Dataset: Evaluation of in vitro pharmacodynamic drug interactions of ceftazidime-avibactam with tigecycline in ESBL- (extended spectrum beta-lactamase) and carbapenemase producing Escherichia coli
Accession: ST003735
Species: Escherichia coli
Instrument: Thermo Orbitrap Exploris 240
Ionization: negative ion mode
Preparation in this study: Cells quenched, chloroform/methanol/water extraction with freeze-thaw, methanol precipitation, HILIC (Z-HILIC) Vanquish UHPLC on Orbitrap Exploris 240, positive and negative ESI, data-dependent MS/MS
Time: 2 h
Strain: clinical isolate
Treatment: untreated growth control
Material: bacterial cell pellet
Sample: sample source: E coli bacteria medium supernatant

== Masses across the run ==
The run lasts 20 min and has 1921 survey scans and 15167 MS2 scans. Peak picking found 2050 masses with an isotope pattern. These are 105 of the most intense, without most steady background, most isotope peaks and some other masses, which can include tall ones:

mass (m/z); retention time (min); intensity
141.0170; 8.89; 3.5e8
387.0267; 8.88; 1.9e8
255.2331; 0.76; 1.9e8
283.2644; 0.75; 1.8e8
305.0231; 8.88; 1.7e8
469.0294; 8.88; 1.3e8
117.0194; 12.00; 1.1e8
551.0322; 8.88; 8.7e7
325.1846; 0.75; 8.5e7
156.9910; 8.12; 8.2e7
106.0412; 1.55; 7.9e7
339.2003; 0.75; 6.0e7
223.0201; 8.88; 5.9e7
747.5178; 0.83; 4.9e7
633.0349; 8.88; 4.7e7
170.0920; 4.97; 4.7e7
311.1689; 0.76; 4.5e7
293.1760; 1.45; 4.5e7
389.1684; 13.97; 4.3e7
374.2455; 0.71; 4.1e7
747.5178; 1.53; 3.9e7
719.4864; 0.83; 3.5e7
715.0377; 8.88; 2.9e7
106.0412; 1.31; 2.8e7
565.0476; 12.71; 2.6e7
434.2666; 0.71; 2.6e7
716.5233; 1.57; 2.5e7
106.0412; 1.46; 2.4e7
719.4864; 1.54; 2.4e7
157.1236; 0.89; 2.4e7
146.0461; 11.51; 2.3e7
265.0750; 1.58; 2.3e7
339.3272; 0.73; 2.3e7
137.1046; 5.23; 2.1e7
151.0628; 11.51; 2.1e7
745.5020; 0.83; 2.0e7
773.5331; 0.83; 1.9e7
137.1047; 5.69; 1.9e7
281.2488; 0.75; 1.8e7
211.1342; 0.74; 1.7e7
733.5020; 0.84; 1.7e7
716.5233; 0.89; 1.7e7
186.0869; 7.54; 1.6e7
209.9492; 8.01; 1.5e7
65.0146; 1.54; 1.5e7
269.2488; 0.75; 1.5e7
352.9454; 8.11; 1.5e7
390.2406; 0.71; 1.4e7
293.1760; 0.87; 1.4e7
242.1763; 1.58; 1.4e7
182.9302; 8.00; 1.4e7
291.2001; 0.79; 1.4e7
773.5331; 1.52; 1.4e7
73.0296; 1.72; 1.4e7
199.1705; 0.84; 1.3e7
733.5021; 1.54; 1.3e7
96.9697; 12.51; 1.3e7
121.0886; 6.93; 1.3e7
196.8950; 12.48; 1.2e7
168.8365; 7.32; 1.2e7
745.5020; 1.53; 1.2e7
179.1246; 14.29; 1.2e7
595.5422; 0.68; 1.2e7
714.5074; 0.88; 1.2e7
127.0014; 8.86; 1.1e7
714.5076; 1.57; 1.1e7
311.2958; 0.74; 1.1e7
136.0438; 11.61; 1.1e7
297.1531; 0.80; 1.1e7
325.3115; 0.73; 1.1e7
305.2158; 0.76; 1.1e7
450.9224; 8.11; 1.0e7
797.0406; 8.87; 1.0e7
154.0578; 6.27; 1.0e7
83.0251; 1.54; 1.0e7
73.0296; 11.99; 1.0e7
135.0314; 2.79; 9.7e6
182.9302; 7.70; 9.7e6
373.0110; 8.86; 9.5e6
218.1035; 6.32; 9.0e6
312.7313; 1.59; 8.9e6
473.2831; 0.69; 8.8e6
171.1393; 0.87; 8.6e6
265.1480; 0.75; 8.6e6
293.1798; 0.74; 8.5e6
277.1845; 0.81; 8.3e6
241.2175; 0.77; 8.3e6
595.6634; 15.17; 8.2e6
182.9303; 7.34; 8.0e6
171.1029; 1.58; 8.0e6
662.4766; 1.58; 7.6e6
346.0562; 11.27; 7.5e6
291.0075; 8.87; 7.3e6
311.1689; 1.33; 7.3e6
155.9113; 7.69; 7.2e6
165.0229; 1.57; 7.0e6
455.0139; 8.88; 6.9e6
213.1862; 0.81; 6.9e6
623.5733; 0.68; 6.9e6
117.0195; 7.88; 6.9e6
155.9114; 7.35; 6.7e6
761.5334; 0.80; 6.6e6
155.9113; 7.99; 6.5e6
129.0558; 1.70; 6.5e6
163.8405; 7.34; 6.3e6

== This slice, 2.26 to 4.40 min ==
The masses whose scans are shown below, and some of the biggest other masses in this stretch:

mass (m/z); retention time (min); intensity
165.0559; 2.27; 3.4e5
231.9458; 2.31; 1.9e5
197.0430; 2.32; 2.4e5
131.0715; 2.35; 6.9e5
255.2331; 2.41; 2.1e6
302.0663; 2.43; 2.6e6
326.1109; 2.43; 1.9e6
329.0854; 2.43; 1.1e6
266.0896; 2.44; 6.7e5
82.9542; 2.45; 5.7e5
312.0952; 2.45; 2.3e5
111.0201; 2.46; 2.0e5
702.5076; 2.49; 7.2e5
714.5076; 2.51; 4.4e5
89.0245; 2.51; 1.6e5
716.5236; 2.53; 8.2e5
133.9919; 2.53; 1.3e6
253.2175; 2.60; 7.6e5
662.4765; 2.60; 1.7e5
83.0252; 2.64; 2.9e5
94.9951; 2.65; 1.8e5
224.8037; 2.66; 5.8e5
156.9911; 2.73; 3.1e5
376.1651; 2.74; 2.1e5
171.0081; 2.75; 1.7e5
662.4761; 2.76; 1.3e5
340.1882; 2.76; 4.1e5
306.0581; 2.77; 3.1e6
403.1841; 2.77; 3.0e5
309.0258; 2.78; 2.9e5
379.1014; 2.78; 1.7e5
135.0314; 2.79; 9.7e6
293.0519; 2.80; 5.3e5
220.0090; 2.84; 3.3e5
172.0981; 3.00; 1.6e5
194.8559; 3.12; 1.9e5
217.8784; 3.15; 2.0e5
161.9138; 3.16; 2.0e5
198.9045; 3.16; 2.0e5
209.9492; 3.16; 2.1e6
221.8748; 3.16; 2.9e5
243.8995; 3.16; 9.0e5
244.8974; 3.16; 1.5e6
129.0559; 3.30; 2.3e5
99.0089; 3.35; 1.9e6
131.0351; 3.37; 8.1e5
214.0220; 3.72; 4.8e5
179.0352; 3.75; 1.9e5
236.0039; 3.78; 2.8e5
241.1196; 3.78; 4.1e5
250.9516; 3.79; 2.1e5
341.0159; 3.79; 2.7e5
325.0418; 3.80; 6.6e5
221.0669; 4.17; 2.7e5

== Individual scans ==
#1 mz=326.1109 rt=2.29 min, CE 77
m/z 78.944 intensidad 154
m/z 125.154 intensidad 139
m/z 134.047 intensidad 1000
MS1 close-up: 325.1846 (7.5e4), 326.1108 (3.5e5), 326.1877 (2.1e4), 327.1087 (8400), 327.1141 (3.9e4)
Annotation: Ion formula probably C12H16N5O6-. (p = 0.84).
Fragment ions:
  134.047 C5H4N5-

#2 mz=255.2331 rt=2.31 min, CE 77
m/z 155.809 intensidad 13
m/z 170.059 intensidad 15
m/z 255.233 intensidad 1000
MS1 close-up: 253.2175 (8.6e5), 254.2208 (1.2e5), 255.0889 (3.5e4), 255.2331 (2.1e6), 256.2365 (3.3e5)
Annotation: Ion formula probably C16H31O2-. This scan alone may not settle the call.

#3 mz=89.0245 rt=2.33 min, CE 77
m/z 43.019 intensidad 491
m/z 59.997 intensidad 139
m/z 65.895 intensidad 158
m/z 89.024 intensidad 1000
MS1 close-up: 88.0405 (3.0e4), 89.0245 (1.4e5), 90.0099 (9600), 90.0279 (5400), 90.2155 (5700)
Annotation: The ion is C3H5O3-. (p = 1.00).
Fragment ions:
  43.019 C2H3O- loss of CH2O2
  89.024 C3H5O3- (precursor)

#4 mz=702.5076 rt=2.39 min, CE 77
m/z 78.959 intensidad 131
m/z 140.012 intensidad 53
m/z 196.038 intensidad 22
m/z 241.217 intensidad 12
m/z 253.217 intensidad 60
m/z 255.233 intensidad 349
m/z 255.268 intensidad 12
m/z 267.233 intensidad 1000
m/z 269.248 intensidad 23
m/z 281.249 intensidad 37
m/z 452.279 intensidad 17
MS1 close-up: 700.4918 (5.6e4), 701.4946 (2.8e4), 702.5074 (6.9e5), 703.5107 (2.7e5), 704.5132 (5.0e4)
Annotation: [M-H]- of PE 16:0_17:1, C38H74NO8P (rule-based lipid annotation). Double-bond positions are not determined.
Fragment ions:
  78.959 O3P-
  140.012 C2H7NO4P-
  253.217 C16H29O2-
  255.233 C16H31O2-
  267.233 C17H31O2-

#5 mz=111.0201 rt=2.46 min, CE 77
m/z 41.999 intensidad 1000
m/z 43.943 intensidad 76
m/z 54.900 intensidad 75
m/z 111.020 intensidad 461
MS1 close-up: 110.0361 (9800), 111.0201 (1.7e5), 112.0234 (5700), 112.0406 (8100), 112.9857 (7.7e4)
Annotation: The ion is C4H3N2O2-. (p = 0.99).
Fragment ions:
  41.999 CNO- loss of C3H3NO
  111.020 C4H3N2O2- (precursor)

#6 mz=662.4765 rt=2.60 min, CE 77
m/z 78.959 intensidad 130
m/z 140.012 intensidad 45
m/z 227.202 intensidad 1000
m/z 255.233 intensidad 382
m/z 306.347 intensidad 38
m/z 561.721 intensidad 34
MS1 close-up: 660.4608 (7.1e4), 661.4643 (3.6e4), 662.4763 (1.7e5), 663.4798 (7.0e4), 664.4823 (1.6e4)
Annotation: Level 3: PE 14:0_16:0 | C35H70NO8P | [M-H]-.
Fragment ions:
  78.959 O3P-
  140.012 C2H7NO4P-
  227.202 C14H27O2-
  255.233 C16H31O2-

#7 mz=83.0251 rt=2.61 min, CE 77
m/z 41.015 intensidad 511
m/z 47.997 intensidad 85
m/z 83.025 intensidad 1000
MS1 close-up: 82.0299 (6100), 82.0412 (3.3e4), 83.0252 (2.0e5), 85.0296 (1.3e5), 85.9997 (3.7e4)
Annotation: The ion is C3H3N2O-. (p = 1.00).
Ranked candidates for C3H4N2O [M-H]-:
  1,3-Dihydroimidazol-2-one, O=c1[nH]cc[nH]1 (0.10)
  Cyanoacetamide, N#CCC(N)=O (0.06)
  4H-1,3-oxazol-5-imine, N=C1CN=CO1 (0.05)
  3-iminoazetidin-2-one, N=C1CNC1=O (0.03)
  something else (0.76)

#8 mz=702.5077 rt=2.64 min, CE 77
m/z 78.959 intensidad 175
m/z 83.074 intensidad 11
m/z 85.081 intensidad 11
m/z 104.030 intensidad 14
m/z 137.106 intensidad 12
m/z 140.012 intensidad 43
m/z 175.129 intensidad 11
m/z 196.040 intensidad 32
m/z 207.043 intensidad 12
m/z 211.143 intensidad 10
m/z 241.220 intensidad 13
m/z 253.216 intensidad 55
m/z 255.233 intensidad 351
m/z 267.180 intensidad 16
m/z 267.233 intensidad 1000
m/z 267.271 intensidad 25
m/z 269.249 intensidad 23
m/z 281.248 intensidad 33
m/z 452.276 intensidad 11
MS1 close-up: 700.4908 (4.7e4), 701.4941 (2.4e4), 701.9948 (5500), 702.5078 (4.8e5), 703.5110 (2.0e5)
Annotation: Level 3: PE 16:0_17:1 | C38H74NO8P | [M-H]-.
Fragment ions:
  78.959 O3P-
  140.012 C2H7NO4P-
  255.233 C16H31O2-
  267.233 C17H31O2-

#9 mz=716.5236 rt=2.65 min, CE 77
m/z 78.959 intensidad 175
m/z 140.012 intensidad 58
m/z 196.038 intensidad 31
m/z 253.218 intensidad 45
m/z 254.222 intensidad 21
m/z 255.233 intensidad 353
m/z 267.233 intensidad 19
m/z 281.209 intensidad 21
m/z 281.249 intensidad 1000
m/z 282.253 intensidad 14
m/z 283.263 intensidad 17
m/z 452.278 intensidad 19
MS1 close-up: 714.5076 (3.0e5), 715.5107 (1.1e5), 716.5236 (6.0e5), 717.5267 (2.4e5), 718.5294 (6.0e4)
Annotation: Fragments are those of a phosphatidylethanolamine. Mass fits PE 16:0_18:1, C39H76NO8P, as [M-H]-. Chain lengths come from the fragments; sn-positions and double-bond positions are open.
Fragment ions:
  78.959 O3P-
  140.012 C2H7NO4P-
  253.218 C16H29O2-
  255.233 C16H31O2-
  281.249 C18H33O2-

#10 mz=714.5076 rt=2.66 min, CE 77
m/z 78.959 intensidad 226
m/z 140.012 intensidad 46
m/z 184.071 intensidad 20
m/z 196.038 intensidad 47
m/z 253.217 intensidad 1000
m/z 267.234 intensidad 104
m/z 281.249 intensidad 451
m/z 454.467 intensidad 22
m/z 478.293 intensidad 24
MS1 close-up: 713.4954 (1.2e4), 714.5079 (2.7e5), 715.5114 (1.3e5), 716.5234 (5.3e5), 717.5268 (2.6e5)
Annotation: Fragments are those of a phosphatidylethanolamine. Mass fits PE 16:1_18:1, C39H74NO8P, as [M-H]-. Chain lengths come from the fragments; sn-positions and double-bond positions are open.
Fragment ions:
  78.959 O3P-
  140.012 C2H7NO4P-
  196.038 C5H11NO5P-
  253.217 C16H29O2-
  281.249 C18H33O2-

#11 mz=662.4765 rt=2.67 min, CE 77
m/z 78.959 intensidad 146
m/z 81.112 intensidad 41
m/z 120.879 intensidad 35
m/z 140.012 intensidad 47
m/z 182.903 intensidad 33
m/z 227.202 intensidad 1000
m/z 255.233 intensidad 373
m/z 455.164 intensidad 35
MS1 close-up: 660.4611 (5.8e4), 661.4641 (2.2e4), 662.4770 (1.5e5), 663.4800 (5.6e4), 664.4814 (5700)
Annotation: Lipid: PE 14:0_16:0 (C35H70NO8P, [M-H]-).
Fragment ions:
  78.959 O3P-
  140.012 C2H7NO4P-
  227.202 C14H27O2-
  255.233 C16H31O2-

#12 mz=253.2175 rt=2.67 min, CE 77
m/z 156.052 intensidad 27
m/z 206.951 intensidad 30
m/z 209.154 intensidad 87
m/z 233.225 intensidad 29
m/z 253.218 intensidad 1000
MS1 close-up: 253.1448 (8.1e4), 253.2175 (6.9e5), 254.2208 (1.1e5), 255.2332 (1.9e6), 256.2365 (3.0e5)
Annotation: The ion is C16H29O2-. Possibly formed in the source. (p = 1.00).
Fragment ions:
  209.154 C13H21O2- loss of C3H8
  253.218 C16H29O2- (precursor)

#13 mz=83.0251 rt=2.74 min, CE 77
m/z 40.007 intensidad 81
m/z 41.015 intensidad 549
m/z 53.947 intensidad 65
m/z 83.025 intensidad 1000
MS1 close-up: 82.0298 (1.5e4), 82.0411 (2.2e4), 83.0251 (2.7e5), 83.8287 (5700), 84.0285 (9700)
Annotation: The ion is C3H3N2O-. (p = 1.00)

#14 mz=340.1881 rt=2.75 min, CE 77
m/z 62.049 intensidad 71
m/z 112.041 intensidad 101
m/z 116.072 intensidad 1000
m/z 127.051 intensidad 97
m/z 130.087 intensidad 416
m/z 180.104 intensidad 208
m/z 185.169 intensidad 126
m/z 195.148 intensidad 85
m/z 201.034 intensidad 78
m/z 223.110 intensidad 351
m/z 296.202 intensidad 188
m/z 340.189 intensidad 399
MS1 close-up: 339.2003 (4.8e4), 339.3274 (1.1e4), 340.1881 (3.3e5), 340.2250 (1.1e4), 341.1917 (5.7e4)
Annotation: The ion is C16H26N3O5-. (p = 0.99).
Fragment ions:
  112.041 C5H6NO2-
  116.072 C5H10NO2-
  127.051 C5H7N2O2-
  130.087 C6H12NO2-
  180.104 C10H14NO2-
  223.110 C11H15N2O3-
  340.189 C16H26N3O5- (precursor)

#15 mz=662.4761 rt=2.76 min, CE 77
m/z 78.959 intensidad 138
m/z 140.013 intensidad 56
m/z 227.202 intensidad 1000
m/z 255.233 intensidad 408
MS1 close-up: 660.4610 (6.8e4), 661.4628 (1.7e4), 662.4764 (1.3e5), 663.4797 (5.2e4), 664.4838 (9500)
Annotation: Likely formula C35H70NO8P ([M-H]-, ion C35H69NO8P-). (p = 0.99).
Fragment ions:
  78.959 O3P-
  140.013 C2H7NO4P-
  227.202 C14H27O2-
  255.233 C16H31O2-

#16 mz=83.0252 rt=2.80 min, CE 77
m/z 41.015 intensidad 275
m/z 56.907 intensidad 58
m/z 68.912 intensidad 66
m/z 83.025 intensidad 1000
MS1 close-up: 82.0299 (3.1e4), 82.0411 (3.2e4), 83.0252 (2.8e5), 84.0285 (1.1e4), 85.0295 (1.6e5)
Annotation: Likely formula C3H4N2O ([M-H]-, ion C3H3N2O-). (p = 0.96).
Ranked candidates for C3H4N2O [M-H]-:
  N-cyanoacetamide, CC(=O)NC#N (0.11)
  something else (0.89)

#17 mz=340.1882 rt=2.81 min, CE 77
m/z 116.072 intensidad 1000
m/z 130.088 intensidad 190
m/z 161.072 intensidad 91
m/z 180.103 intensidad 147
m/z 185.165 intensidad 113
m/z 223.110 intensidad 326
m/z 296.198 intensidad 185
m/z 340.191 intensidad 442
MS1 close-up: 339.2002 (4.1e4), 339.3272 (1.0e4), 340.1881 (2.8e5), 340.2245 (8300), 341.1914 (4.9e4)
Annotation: The ion is C16H26N3O5-. (p = 0.99).
Fragment ions:
  116.072 C5H10NO2-
  130.088 C6H12NO2-
  161.072 C9H9N2O-
  180.103 C10H14NO2-
  185.165 C10H21N2O-
  223.110 C11H15N2O3-
  296.198 C15H26N3O3- loss of CO2
  340.191 C16H26N3O5- (precursor)

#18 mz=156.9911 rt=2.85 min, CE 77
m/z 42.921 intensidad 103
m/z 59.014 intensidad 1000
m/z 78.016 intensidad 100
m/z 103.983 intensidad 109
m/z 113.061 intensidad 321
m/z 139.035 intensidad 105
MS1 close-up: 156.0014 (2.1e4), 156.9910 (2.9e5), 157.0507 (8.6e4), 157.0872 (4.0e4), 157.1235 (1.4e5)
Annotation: Mass differences fit H3PO4 to 59.014.

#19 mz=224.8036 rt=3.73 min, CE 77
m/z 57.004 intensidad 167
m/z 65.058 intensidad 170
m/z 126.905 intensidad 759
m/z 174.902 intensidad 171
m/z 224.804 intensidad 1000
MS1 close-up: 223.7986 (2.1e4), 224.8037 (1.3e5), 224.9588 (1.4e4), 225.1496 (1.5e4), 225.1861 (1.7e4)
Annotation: Reads as inorganic or metal-containing ion. (p = 0.65)

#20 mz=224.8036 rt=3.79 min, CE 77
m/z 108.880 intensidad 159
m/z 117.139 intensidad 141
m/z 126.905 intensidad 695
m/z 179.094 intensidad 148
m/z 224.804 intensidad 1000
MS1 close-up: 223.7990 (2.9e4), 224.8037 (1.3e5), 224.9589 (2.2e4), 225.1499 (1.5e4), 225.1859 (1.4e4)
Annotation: Reads as inorganic or metal-containing ion. (p = 0.65)

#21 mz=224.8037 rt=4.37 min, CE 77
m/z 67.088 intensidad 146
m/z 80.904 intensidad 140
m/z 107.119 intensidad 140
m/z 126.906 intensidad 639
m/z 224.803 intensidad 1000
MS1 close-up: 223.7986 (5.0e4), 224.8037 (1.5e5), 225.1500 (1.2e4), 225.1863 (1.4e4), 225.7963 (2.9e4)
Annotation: Reads as inorganic or metal-containing ion. (p = 0.65)

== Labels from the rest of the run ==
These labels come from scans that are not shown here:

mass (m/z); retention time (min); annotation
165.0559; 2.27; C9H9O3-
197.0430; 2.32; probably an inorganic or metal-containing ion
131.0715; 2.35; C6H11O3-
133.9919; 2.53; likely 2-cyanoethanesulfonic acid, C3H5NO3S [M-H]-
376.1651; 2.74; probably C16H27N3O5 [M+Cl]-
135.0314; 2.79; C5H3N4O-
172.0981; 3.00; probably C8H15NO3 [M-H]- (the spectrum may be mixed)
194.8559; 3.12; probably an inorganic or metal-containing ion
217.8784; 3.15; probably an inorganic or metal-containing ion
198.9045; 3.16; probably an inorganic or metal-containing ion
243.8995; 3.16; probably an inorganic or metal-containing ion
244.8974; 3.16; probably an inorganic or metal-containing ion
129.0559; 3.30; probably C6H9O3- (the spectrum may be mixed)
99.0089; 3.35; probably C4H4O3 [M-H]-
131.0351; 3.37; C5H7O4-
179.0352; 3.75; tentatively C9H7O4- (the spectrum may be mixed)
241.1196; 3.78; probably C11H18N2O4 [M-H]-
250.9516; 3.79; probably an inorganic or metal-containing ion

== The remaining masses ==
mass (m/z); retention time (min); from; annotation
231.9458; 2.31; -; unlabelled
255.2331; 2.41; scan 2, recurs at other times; tentatively C16H31O2- (perhaps background, or a peak's tail)
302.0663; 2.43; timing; probably [M+Cl]- of the molecule that gives 326.1109 (tentatively C10H13N5O4)
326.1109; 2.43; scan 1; tentatively C12H16N5O6-, which with 266.0896, 312.0952, 302.0663 and 329.0854 fits [M+CH3COO]- of C10H13N5O4
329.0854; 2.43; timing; probably [M+NO3]- of the molecule that gives 326.1109 (tentatively C10H13N5O4)
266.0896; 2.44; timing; probably [M-H]- of the molecule that gives 326.1109 (tentatively C10H13N5O4)
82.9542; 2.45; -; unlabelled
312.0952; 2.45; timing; probably [M+HCOO]- of the molecule that gives 326.1109 (tentatively C10H13N5O4)
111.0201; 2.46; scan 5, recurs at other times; C4H3N2O2- (perhaps background, or a peak's tail)
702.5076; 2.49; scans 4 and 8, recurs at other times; PE 16:0_17:1, C38H74NO8P [M-H]- (perhaps background, or a peak's tail)
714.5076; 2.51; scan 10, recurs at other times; PE 16:1_18:1, C39H74NO8P [M-H]- (perhaps background, or a peak's tail)
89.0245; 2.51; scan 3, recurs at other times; C3H5O3- (perhaps background, or a peak's tail)
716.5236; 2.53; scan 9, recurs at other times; PE 16:0_18:1, C39H76NO8P [M-H]- (perhaps background, or a peak's tail)
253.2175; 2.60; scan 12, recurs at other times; C16H29O2- (perhaps background, or a peak's tail)
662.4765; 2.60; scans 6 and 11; PE 14:0_16:0, C35H70NO8P [M-H]-
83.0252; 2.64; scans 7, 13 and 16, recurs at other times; probably C3H4N2O [M-H]- (perhaps background, or a peak's tail)
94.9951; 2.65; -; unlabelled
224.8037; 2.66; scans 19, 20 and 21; probably an inorganic or metal-containing ion
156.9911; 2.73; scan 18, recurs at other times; unlabelled (perhaps background, or a peak's tail)
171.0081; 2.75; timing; probably [M+Cl]- of the molecule that gives 135.0314 (C5H4N4O)
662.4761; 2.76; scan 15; probably C35H70NO8P [M-H]-
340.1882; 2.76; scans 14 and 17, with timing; probably [M-H]- of the molecule that gives 376.1651 (C16H27N3O5)
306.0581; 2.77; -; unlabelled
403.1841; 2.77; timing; probably [M+NO3]- of the molecule that gives 376.1651 (C16H27N3O5)
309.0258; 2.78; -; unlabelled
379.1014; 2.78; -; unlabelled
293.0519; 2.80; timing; probably [2M+Na-2H]- of the molecule that gives 135.0314 (C5H4N4O)
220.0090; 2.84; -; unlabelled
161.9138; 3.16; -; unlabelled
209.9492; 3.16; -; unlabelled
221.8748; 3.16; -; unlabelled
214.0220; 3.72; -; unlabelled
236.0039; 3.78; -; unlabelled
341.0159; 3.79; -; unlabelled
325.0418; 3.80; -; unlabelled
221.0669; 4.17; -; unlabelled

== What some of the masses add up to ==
- At 2.43 min, 5 masses probably come from one molecule, C10H13N5O4: 326.1109 [M+CH3COO]-, 266.0896 [M-H]-, 312.0952 [M+HCOO]-, 302.0663 [M+Cl]- and 329.0854 [M+NO3]-.
- At 2.74 min, 3 masses probably come from one molecule, C16H27N3O5: 376.1651 [M+Cl]-, 340.1882 [M-H]- and 403.1841 [M+NO3]-.
- At 2.79 min, 3 masses probably come from one molecule, C5H4N4O: 135.0314 [M-H]-, 171.0081 [M+Cl]- and 293.0519 [2M+Na-2H]-.